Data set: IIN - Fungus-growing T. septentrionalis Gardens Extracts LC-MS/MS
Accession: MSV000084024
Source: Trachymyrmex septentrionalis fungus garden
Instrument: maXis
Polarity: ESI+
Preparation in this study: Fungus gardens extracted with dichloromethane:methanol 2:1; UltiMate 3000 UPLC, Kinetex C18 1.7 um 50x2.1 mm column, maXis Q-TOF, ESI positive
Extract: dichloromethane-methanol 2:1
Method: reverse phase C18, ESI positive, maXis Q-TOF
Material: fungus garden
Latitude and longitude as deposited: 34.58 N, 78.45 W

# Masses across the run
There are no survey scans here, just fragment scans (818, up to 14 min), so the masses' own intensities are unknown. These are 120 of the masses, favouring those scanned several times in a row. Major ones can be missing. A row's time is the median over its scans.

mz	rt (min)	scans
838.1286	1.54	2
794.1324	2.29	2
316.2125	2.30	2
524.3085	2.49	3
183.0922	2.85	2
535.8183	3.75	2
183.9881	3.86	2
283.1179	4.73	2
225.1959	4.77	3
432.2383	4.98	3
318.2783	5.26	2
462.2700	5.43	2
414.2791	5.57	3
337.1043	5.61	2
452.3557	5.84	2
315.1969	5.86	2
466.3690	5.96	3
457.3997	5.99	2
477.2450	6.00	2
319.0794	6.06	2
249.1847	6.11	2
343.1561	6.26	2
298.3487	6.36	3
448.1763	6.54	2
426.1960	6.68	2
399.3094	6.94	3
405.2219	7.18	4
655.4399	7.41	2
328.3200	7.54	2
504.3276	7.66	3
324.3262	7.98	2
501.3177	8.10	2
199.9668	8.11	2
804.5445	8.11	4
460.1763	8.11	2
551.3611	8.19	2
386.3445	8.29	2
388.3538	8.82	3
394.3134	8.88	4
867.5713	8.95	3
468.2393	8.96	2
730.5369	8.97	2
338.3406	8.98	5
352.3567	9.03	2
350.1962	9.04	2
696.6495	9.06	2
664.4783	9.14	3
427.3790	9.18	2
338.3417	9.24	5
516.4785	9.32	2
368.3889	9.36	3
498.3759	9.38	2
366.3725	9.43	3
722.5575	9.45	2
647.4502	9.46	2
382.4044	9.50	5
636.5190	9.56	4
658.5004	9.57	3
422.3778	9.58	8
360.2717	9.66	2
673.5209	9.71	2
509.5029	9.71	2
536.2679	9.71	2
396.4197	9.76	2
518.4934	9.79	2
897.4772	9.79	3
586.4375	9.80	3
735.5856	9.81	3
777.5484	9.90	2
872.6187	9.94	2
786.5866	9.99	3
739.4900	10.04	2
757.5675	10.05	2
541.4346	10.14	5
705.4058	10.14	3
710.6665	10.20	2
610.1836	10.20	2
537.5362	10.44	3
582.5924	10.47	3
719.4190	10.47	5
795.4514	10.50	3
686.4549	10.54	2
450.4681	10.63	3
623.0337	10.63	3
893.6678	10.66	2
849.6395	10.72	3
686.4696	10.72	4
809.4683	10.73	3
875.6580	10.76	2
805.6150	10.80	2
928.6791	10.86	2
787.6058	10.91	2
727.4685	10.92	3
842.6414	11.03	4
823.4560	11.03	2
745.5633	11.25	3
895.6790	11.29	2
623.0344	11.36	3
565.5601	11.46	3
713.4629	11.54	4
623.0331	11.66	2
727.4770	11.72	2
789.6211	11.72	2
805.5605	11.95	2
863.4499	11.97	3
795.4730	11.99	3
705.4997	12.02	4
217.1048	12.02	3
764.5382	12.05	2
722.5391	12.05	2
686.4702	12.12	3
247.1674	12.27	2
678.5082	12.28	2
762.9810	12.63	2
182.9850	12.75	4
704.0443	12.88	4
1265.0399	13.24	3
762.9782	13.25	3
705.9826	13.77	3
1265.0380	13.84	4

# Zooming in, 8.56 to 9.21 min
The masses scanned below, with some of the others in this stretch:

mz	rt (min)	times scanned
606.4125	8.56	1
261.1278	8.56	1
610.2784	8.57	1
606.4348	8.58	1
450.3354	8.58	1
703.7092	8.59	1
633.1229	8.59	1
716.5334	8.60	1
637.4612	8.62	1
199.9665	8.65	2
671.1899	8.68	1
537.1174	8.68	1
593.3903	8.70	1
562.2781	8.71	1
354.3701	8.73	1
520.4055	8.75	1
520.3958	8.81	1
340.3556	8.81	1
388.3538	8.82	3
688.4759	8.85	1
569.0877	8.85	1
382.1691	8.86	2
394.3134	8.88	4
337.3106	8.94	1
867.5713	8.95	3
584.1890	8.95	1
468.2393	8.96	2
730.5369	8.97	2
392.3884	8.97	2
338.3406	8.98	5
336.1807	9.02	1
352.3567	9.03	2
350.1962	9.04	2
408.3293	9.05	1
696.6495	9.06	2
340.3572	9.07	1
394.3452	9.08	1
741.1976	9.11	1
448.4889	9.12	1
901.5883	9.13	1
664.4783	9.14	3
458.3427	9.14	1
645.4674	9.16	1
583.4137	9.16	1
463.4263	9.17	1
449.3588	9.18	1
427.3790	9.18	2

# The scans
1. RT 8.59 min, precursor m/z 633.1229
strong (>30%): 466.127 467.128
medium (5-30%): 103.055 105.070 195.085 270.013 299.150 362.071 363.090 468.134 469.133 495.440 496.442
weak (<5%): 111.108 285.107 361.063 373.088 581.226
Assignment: By mass alone: 105.070 C8H9+, 103.055 C8H7+. No confident formula. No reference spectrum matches.

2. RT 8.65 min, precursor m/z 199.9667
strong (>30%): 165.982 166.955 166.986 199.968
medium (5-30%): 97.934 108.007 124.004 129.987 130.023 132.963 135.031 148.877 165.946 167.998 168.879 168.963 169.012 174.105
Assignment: Ion formula C7H6NS3+; adduct and structure open. This scan alone may not settle the call. Some main peaks are unassigned, so the spectrum may be mixed.

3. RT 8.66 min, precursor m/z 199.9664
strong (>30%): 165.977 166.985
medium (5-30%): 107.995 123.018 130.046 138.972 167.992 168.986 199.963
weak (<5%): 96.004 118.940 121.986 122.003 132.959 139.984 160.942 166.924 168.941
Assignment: Ion formula probably C7H6NS3+. This scan alone may not settle the call.
Fragment ions:
  167.992: C7H6NS2+ (loss of S)
  165.977: C7H4NS2+ (loss of H2S)

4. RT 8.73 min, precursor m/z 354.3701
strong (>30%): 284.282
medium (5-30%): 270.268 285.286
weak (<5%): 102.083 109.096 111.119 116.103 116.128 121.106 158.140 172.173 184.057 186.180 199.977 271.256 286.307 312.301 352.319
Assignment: Ion formula probably C23H48NO+. This scan alone may not settle the call.

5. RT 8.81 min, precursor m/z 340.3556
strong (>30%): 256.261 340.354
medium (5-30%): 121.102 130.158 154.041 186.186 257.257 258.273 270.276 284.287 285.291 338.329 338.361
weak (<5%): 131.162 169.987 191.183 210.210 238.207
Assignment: By mass alone: 130.158 C8H20N+, 121.102 C9H13+. Ranked ion formulas (unconfirmed): C22H46NO+, score 0.41. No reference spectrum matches.

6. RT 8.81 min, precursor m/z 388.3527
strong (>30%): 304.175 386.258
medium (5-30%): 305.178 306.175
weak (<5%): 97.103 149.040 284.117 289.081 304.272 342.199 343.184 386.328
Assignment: Ion formula C24H47NNaO+; adduct and structure open. Another ion of the same compound would help confirm this. Some main peaks are unassigned, so the spectrum may be mixed.

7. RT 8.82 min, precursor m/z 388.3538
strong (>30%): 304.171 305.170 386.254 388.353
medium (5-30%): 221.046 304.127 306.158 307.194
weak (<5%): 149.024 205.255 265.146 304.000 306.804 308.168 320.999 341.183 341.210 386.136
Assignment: Ion formula probably C26H46NO+. This scan alone may not settle the call. Some main peaks are unassigned, so the spectrum may be mixed.

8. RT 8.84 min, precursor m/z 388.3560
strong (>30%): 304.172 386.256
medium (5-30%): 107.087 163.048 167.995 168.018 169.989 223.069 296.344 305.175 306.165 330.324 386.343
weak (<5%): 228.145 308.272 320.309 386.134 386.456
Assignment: Ion formula probably C26H46NO+. This scan alone may not settle the call. Some main peaks are unassigned, so the spectrum may be mixed.

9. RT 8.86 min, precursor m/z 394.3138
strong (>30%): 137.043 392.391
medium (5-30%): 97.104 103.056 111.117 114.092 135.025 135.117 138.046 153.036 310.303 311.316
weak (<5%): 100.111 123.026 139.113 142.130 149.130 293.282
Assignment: By mass alone: 135.117 C10H15+, 111.117 C8H15+. No confident formula. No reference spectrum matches.

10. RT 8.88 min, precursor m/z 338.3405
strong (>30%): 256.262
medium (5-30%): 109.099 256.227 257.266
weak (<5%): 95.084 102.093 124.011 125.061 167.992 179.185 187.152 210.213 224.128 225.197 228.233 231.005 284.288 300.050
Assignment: Ion formula probably C22H44NO+. Likely class: Fatty Acyls.
Fragment ions:
  256.262: C16H34NO+ (loss of C6H10)
Candidates for C22H43NO [M+H]+, with the chance of each:
  0.18 N-cyclohexylhexadecanamide, CCCCCCCCCCCCCCCC(=O)NC1CCCCC1
  0.82 none of these

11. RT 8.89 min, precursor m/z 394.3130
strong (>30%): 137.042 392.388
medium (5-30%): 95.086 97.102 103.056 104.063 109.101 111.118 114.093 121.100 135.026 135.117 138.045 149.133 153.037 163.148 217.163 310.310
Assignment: By mass alone: 163.148 C12H19+, 149.133 C11H17+, 135.117 C10H15+, 97.102 C7H13+, 95.086 C7H11+. No confident formula. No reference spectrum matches.

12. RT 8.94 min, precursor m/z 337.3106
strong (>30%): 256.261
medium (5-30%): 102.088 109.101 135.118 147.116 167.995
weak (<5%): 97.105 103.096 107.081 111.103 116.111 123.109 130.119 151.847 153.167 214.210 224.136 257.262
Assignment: By mass alone: 109.101 C8H13+. No confident formula. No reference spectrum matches.

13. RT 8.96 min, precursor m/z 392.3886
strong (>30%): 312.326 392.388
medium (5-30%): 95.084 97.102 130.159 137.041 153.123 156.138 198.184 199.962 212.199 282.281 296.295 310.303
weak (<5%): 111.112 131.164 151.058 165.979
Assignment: [M+H]+ of C26H49NO; probably N-octyloctadeca-9,12-dienamide, CCCCCC=CCC=CCCCCCCCC(=O)NCCCCCCCC or a near isomer.
Fragment ions:
  392.388: C26H50NO+ (precursor)
  312.326: C20H42NO+ (loss of C6H8)
  296.295: C19H38NO+ (loss of C7H12)
  282.281: C18H36NO+
  212.199: C13H26NO+
  198.184: C12H24NO+
  156.138: C9H18NO+
  130.159: C8H20N+
  97.102: C7H13+
  95.084: C7H11+

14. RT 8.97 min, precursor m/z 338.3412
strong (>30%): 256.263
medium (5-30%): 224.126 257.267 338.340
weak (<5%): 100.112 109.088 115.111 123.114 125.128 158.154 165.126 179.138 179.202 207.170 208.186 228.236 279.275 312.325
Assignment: Ion C22H44NO+, likely [M+H]+ of C22H43NO; structure open. This scan alone may not settle the call.
Fragment ions:
  338.340: C22H44NO+ (precursor)
  256.263: C16H34NO+ (loss of C6H10)
  165.126: C11H17O+
Candidates for C22H43NO [M+H]+, with the chance of each:
  0.31 N-cyclohexylhexadecanamide, CCCCCCCCCCCCCCCC(=O)NC1CCCCC1
  0.69 none of these

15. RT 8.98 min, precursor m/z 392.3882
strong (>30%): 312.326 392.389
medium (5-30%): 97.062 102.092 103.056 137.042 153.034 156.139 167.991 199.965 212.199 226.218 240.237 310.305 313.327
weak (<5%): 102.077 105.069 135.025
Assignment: Tentatively N-octyloctadeca-9,12-dienamide, CCCCCC=CCC=CCCCCCCCC(=O)NCCCCCCCC or a related isomer (C26H49NO, [M+H]+). This scan alone may not settle the call.
Fragment ions:
  392.389: C26H50NO+ (precursor)
  312.326: C20H42NO+ (loss of C6H8)
  212.199: C13H26NO+
  156.139: C9H18NO+
  105.069: C8H9+
  102.092: C5H12NO+

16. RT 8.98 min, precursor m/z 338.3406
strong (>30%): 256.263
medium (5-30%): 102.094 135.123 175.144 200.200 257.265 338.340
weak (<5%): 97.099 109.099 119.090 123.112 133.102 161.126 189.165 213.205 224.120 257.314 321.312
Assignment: Ion C22H44NO+, likely [M+H]+ of C22H43NO; structure open.
Fragment ions:
  338.340: C22H44NO+ (precursor)
  321.312: C22H41O+ (loss of NH3)
  256.263: C16H34NO+ (loss of C6H10)
  200.200: C12H26NO+
  133.102: C10H13+
Candidates for C22H43NO [M+H]+, with the chance of each:
  0.14 N-cyclohexylhexadecanamide, CCCCCCCCCCCCCCCC(=O)NC1CCCCC1
  0.86 none of these

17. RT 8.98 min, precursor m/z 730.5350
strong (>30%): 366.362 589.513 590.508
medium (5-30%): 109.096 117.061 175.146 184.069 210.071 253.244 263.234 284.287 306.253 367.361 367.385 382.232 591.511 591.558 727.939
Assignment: Ion formula C40H77NO8P+; adduct and structure open. Likely class: Glycerophospholipids.

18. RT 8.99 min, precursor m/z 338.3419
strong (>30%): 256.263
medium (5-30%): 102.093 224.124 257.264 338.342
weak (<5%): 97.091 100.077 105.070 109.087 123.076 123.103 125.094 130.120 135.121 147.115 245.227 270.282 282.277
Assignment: Ion C22H44NO+, likely [M+H]+ of C22H43NO; structure open.
Fragment ions:
  338.342: C22H44NO+ (precursor)
  256.263: C16H34NO+ (loss of C6H10)
  102.093: C5H12NO+
Candidates for C22H43NO [M+H]+, with the chance of each:
  0.34 N-cyclohexylhexadecanamide, CCCCCCCCCCCCCCCC(=O)NC1CCCCC1
  0.66 none of these

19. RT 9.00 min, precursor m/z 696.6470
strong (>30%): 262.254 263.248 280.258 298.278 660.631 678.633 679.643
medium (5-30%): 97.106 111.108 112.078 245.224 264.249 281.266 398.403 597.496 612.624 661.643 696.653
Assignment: Ion formula probably C43H86NO5+. Some main peaks are unassigned, so the spectrum may be mixed.

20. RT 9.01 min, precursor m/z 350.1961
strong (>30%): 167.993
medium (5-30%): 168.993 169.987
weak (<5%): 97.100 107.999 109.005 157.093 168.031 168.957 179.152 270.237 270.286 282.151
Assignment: Ion C20H32NS2+, likely [M+H]+ of C20H31NS2; structure open. Likely class: Benzothiazoles. This scan alone may not settle the call.
Fragment ions:
  167.993: C7H6NS2+
Candidates for C20H31NS2 [M+H]+, with the chance of each:
  0.12 CCCCCCCCCCCCCSc1nc2ccccc2s1 (in silico)
  0.88 none of these

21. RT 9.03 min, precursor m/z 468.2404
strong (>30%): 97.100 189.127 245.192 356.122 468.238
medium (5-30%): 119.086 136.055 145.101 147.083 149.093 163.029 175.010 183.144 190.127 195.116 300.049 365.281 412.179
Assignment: Mass differences fit C4H8 to 412.179. By mass alone: 145.101 C11H13+, 119.086 C9H11+. No confident formula. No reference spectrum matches.

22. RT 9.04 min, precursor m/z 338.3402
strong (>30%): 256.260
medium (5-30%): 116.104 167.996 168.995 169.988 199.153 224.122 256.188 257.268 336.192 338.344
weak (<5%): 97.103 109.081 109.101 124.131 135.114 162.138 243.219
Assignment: Ion formula C22H44NO+; adduct and structure open. This scan alone may not settle the call. Some main peaks are unassigned, so the spectrum may be mixed.

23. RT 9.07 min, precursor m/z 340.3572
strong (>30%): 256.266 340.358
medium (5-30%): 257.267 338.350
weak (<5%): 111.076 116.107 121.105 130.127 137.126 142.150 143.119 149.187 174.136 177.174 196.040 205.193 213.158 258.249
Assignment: Ion formula C22H46NO+; adduct and structure open. This scan alone may not settle the call.

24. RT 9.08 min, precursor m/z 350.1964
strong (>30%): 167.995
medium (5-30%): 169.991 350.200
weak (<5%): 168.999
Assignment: Ion C20H32NS2+, likely [M+H]+ of C20H31NS2; structure open.
Fragment ions:
  350.200: C20H32NS2+ (precursor)
  167.995: C7H6NS2+

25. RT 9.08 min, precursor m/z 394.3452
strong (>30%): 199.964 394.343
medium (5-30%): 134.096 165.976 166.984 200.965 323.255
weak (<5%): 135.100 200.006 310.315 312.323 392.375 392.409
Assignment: Ion formula probably C28H44N+. This scan alone may not settle the call. Some main peaks are unassigned, so the spectrum may be mixed.

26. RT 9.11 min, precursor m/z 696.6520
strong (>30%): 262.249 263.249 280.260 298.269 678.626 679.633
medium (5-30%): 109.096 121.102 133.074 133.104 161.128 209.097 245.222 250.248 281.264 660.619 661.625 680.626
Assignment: Ion formula probably C43H86NO5+. Some main peaks are unassigned, so the spectrum may be mixed.

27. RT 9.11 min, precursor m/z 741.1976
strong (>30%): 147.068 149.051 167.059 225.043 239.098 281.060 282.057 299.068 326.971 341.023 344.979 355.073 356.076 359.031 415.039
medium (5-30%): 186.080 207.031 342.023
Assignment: Reads as siloxane background ion. This scan alone may not settle the call.

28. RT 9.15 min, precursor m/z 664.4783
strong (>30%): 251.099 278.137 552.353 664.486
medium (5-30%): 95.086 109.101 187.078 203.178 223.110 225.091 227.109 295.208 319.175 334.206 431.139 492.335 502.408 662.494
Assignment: By mass alone: 109.101 C8H13+, 95.086 C7H11+. Ranked ion formulas (unconfirmed): C35H70NO8S+, score 0.12. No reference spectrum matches.

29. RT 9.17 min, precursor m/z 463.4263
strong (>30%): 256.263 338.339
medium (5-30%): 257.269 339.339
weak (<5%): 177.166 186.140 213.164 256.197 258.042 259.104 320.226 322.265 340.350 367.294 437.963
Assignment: Ion formula probably C29H55N2O2+.
Fragment ions:
  339.339: C21H43N2O+
  338.339: C22H44NO+
  256.263: C16H34NO+
Candidates for C29H54N2O2 [M+H]+, with the chance of each:
  0.31 N-cyclohexyl-N-(cyclohexylcarbamoyl)hexadecanamide, CCCCCCCCCCCCCCCC(=O)N(C(=O)NC1CCCCC1)C1CCCCC1
  0.69 none of these

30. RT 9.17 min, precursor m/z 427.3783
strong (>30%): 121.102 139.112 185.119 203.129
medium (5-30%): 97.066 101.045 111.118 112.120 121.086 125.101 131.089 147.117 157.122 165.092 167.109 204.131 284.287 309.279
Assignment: Ion C26H51O4+, likely [M+H]+ of C26H50O4; structure open. Likely class: Fatty Acyls.
Fragment ions:
  309.279: C20H37O2+
  203.129: C10H19O4+
  185.119: C10H17O3+
  165.092: C10H13O2+
  157.122: C9H17O2+
  147.117: C11H15+
  139.112: C9H15O+
  121.102: C9H13+
  121.086: C5H13O3+
Candidates for C26H50O4 [M+H]+, with the chance of each:
  0.23 bis (2ethylhexyl) sebacate, CCCCC(CC)COC(=O)CCCCCCCCC(=O)OCC(CC)CCCC
  0.09 Dioctyl sebacate, CCCCCCCCOC(=O)CCCCCCCCC(=O)OCCCCCCCC
  0.05 10-O-(2-ethylhexyl) 1-O-octyl decanedioate, CCCCCCCCOC(=O)CCCCCCCCC(=O)OCC(CC)CCCC
  0.04 bis(6-methylheptyl) decanedioate, CC(C)CCCCCOC(=O)CCCCCCCCC(=O)OCCCCCC(C)C
  0.59 none of these

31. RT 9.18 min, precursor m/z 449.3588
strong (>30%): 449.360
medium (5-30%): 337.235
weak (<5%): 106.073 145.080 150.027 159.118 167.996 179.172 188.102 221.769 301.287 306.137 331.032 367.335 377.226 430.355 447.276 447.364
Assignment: Elutes with scan 30, and the two masses fit one molecule, C26H50O4, as [M+H]+ there and [M+Na]+ here. That would make the ion C26H50NaO4+.

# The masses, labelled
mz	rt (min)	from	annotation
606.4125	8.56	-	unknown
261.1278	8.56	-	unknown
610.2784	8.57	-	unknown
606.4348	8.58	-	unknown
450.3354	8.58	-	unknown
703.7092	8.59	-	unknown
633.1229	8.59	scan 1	unknown
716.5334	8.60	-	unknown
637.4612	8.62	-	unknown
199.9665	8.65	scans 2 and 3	probably C7H6NS3+ (the spectrum may be mixed)
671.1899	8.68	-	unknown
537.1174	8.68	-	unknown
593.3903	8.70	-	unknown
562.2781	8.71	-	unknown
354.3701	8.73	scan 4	tentatively C23H48NO+
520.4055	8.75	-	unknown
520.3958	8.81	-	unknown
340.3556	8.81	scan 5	unknown
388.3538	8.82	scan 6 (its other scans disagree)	probably C24H47NNaO+ (the spectrum may be mixed)
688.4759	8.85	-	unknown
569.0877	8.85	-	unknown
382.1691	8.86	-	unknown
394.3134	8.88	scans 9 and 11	unknown
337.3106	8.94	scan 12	unknown
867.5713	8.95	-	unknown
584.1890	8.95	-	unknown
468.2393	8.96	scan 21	unknown
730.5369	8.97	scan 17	C40H77NO8P+
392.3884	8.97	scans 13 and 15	likely N-octyloctadeca-9,12-dienamide or an isomer, C26H49NO [M+H]+
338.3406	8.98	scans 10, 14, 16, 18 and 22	probably C22H43NO [M+H]+
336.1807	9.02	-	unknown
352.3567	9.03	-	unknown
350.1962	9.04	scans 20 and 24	probably C20H31NS2 [M+H]+
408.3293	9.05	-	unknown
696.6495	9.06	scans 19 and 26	tentatively C43H86NO5+ (the spectrum may be mixed)
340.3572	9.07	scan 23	probably C22H46NO+
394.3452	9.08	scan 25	tentatively C28H44N+ (the spectrum may be mixed)
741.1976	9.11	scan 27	probably a siloxane background ion
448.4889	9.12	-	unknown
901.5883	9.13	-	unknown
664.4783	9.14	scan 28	unknown
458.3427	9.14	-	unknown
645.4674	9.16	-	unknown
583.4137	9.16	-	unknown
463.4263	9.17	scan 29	tentatively C29H55N2O2+
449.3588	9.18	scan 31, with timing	probably [M+Na]+ of the molecule that gives 427.3790 (C26H50O4)
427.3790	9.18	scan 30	probably C26H50O4 [M+H]+

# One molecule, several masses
- At 9.18 min, 2 masses probably come from one molecule, C26H50O4: 427.3790 [M+H]+ and 449.3588 [M+Na]+.